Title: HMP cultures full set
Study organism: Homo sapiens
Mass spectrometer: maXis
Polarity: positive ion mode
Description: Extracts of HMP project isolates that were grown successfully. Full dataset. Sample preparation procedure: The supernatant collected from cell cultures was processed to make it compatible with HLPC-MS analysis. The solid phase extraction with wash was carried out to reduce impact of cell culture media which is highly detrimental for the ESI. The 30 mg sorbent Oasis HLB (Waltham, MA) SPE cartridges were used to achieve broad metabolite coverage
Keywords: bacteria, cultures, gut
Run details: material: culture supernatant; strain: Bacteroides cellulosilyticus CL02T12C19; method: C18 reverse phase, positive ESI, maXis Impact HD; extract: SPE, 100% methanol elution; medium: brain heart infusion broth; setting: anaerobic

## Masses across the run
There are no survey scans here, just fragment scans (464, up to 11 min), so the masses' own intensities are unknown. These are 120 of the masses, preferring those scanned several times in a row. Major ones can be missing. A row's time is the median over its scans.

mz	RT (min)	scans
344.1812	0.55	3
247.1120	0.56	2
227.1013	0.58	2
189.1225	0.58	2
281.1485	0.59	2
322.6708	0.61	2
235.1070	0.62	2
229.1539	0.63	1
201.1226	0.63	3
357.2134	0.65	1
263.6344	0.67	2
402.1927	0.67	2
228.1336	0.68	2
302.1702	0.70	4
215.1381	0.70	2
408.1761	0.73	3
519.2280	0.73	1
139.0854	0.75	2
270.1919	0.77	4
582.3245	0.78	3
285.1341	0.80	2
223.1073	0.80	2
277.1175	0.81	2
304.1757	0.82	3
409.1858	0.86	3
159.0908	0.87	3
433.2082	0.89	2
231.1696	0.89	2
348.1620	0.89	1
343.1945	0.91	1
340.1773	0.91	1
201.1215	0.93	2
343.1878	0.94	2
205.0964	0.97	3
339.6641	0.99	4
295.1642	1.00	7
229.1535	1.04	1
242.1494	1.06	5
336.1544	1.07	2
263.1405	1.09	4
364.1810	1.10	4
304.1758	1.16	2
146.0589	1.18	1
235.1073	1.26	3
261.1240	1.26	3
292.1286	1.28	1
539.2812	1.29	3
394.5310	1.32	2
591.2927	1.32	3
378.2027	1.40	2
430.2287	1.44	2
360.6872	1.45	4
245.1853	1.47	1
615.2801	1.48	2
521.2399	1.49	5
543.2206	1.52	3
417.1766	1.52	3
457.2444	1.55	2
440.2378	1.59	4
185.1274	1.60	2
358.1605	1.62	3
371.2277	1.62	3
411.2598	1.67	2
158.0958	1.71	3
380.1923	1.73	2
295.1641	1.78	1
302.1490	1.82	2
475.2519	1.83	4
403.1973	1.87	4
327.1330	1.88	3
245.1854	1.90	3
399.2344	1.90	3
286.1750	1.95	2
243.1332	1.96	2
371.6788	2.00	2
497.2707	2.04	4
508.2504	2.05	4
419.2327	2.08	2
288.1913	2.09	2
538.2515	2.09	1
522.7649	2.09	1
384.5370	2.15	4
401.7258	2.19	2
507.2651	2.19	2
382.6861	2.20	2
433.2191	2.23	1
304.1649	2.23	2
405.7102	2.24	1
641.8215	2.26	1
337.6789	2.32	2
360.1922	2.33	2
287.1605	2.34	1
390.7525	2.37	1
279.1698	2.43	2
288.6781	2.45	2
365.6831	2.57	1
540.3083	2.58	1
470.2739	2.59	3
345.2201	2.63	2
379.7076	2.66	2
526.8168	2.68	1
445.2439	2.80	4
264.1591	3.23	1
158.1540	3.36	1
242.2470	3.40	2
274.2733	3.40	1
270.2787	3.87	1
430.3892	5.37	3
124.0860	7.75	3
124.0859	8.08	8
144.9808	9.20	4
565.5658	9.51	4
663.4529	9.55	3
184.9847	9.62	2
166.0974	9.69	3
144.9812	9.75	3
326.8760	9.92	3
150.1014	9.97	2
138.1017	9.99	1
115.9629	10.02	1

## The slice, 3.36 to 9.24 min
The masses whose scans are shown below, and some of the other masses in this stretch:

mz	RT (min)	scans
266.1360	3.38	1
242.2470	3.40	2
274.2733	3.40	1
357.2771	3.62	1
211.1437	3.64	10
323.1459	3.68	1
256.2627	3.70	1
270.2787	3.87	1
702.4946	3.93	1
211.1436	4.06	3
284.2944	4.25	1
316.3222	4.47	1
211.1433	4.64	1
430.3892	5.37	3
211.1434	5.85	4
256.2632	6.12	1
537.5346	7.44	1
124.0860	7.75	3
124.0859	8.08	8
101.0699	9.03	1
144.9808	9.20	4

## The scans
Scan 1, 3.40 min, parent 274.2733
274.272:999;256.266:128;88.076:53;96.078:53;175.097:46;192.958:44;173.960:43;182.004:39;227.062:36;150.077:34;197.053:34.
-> Tentative composition C16H36NO2+.

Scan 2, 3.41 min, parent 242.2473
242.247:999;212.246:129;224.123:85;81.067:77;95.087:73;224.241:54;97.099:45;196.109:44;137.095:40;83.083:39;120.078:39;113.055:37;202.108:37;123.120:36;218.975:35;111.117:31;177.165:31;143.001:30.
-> Tentative composition C15H32NO+.

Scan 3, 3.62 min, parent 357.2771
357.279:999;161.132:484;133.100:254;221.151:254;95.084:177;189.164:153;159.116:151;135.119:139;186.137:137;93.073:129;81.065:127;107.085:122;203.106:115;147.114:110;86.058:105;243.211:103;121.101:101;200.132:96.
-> Fragments: 161.132 C12H17+, 133.100 C10H13+, 95.084 C7H11+. Tentative composition C24H37O2+.

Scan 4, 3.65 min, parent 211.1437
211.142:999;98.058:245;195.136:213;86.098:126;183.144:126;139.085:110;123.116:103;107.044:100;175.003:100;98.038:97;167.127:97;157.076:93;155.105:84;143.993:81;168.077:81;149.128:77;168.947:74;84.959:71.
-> Assigned product ions: 139.085 C7H11N2O+, 123.116 C9H15+. Likely formula C11H18N2O2 ([M+H]+, ion C11H19N2O2+).

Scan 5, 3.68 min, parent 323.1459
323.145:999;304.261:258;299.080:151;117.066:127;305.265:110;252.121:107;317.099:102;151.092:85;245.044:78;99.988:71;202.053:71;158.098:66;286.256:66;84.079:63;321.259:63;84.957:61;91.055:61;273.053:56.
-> Small ions: 91.055 C7H7+, 84.079 C5H10N+. No confident formula. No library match.

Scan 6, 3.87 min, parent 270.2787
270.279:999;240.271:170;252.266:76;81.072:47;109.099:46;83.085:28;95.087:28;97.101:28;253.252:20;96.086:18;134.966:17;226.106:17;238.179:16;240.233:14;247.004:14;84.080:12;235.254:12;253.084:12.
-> Losses from the precursor: NH3 to 253.252, H2O to 252.266. Tentative composition C17H36NO+. A better scan would help confirm this.

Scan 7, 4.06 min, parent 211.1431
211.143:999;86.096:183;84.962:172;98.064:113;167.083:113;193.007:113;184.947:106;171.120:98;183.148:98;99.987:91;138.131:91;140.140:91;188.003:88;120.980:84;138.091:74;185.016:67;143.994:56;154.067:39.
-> Losses from the precursor: CO to 183.148. Assigned ions: 183.148 C10H19N2O+, 138.091 C8H12NO+, 86.096 C5H12N+. Likely formula C11H18N2O2 ([M+H]+, ion C11H19N2O2+).

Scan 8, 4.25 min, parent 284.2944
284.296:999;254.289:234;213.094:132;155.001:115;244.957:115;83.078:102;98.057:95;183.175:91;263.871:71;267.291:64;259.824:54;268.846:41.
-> Tentative composition C18H38NO+.

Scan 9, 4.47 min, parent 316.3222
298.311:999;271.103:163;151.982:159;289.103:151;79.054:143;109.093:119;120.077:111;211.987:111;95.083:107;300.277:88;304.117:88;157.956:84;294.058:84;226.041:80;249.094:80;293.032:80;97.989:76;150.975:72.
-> Losses from the precursor: H2O to 298.311. Fragment formulas: 298.311 C19H40NO+, 79.054 C6H7+. Tentative composition C19H42NO2+.

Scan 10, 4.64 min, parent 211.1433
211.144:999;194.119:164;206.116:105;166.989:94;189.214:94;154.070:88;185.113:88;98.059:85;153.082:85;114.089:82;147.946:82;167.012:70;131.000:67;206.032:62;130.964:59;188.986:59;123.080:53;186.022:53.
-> Assigned ions: 123.080 C8H11O+, 98.059 C5H8NO+. Likely formula C11H18N2O2 ([M+H]+, ion C11H19N2O2+).

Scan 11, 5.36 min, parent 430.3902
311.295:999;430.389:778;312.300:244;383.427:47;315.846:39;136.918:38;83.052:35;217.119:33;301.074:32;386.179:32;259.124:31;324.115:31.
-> Composition C25H52NO4+; not identified further. A better scan would help confirm this.
Candidates for C25H52NO4 [M]+, with the chance of each:
bis(2-hydroxyethyl)-methyl-(2-octadecanoyloxyethyl)azanium, CCCCCCCCCCCCCCCCCC(=O)OCC[N+](C)(CCO)CCO (35%)
other (65%)

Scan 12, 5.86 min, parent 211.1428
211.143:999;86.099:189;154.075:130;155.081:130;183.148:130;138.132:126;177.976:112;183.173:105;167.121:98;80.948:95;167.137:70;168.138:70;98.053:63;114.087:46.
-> Losses from the precursor: CO to 183.148. Peaks explained: 183.148 C10H19N2O+, 155.081 C7H11N2O2+. Tentative composition C11H19N2O2+.

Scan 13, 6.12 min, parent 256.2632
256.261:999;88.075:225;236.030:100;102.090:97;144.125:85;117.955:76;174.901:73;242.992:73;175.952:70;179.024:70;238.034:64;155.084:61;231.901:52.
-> Fragment formulas: 102.090 C5H12NO+, 88.075 C4H10NO+. Likely formula C16H33NO ([M+H]+, ion C16H34NO+).

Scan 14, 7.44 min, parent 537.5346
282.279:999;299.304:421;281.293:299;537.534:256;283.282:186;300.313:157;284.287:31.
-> Fragments: 299.304 C18H39N2O+, 282.279 C18H36NO+, 281.293 C18H37N2+. Tentatively N-[2-(hexadecanoylamino)ethyl]hexadecanamide, CCCCCCCCCCCCCCCC(=O)NCCNC(=O)CCCCCCCCCCCCCCC or a related isomer (C34H68N2O2, [M+H]+). Class: Fatty Acyls.

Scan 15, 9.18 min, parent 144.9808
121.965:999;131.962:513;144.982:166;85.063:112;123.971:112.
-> Tentative composition C2H7ClO3P+. A better scan would help confirm this. Much of the strong signal is not assigned to this ion.

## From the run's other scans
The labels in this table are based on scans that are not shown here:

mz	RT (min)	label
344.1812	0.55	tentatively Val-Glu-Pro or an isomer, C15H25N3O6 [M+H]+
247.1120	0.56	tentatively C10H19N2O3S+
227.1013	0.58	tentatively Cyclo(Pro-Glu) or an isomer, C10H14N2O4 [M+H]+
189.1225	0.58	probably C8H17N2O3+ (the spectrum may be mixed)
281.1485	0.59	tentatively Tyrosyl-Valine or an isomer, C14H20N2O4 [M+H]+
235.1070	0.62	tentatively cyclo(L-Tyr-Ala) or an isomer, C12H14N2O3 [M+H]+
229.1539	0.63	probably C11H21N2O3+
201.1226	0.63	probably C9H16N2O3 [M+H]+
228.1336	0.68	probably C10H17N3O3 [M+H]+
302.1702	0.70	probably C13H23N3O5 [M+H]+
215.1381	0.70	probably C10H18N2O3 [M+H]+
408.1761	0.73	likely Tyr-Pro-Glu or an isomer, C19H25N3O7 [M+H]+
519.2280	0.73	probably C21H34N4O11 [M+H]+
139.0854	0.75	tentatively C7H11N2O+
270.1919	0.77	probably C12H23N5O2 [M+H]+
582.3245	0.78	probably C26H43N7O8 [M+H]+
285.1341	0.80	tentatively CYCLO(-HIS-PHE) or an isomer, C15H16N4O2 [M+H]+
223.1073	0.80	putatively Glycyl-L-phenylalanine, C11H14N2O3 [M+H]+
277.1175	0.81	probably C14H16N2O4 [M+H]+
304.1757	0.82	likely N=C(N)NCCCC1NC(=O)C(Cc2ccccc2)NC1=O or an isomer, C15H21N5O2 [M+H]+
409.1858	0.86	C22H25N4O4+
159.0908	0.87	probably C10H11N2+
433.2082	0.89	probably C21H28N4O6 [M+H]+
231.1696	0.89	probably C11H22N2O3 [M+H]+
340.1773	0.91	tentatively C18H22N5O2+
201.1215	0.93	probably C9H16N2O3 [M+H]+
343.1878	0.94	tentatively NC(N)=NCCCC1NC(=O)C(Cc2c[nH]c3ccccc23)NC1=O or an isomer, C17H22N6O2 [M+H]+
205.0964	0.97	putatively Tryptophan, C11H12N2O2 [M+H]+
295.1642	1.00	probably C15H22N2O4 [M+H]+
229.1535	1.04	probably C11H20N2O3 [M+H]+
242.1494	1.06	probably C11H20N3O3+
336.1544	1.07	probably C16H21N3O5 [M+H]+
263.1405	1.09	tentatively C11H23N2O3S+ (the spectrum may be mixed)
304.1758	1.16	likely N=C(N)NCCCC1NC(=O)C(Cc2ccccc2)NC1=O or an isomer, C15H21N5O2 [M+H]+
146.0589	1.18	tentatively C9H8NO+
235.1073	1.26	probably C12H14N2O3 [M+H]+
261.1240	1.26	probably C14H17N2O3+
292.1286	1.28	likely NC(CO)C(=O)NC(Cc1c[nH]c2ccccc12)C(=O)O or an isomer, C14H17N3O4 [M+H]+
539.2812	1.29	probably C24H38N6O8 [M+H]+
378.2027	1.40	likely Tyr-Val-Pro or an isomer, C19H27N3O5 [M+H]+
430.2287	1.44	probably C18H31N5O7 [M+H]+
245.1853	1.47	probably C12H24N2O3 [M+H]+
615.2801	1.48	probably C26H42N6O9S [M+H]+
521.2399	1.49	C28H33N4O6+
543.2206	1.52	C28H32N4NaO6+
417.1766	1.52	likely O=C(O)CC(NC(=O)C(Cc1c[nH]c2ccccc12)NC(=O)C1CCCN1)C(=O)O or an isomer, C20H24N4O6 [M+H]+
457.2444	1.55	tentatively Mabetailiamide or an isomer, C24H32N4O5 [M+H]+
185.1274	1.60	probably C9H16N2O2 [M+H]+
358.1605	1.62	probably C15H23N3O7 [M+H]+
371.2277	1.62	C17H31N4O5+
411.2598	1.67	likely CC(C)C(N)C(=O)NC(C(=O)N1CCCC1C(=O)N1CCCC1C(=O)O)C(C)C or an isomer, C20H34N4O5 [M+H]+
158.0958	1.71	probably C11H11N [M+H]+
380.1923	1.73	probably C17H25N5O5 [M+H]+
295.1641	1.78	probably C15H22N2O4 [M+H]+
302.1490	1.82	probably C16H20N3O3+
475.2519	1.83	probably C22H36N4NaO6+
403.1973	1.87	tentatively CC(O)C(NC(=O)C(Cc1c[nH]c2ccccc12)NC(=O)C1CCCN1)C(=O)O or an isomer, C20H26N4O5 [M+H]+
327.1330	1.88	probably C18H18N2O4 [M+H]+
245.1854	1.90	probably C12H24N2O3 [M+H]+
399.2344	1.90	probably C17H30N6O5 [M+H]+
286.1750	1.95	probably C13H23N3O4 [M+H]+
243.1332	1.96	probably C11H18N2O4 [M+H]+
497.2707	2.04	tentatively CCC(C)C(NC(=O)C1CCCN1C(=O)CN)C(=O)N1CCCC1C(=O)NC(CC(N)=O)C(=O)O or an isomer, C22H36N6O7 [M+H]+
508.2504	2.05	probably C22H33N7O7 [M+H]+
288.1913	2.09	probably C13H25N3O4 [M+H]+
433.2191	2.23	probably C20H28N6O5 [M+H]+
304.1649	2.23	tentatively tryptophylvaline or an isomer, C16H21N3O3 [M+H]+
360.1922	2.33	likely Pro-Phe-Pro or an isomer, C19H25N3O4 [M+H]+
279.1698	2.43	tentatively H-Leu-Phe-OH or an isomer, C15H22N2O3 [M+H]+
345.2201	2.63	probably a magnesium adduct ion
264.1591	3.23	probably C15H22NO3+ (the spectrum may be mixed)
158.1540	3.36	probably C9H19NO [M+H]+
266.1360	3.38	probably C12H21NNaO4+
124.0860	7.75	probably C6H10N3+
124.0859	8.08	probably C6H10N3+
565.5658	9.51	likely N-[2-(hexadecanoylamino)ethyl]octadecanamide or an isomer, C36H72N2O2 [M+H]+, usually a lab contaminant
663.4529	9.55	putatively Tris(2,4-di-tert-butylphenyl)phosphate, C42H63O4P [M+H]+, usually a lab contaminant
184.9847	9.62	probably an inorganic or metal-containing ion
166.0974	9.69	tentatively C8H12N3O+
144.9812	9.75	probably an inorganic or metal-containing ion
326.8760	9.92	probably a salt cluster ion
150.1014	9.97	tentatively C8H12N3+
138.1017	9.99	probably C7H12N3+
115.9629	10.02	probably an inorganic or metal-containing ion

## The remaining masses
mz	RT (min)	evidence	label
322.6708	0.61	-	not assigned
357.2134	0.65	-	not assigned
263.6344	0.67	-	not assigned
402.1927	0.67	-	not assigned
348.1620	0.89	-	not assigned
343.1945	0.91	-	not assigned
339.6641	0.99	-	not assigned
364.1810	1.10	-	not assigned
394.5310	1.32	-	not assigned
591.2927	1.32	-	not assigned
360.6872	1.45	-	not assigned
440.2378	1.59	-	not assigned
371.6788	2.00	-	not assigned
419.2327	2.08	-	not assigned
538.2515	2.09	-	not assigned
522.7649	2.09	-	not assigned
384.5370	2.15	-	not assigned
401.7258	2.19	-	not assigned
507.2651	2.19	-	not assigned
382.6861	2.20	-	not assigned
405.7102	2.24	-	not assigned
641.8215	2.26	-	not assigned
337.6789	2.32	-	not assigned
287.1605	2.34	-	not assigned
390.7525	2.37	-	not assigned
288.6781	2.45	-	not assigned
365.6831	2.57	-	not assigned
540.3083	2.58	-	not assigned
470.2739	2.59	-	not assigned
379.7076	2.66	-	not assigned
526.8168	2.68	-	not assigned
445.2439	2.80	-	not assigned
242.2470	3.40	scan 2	tentatively C15H32NO+
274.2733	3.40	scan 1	tentatively C16H36NO2+
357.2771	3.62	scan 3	tentatively C24H37O2+
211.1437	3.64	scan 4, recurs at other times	probably C11H18N2O2 [M+H]+ (perhaps background, or a peak's tail)
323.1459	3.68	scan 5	not assigned
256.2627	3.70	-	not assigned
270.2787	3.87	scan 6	tentatively C17H36NO+
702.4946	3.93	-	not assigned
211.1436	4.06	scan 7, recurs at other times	probably C11H18N2O2 [M+H]+ (perhaps background, or a peak's tail)
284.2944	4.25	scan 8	tentatively C18H38NO+
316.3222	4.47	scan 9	tentatively C19H42NO2+
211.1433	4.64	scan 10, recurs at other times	probably C11H18N2O2 [M+H]+ (perhaps background, or a peak's tail)
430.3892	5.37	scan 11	probably C25H52NO4+
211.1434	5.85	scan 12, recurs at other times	tentatively C11H19N2O2+ (perhaps background, or a peak's tail)
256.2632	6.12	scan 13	probably C16H33NO [M+H]+
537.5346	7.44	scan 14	tentatively N-[2-(hexadecanoylamino)ethyl]hexadecanamide or an isomer, C34H68N2O2 [M+H]+, usually a lab contaminant
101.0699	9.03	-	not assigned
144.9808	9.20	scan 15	tentatively C2H7ClO3P+ (the spectrum may be mixed)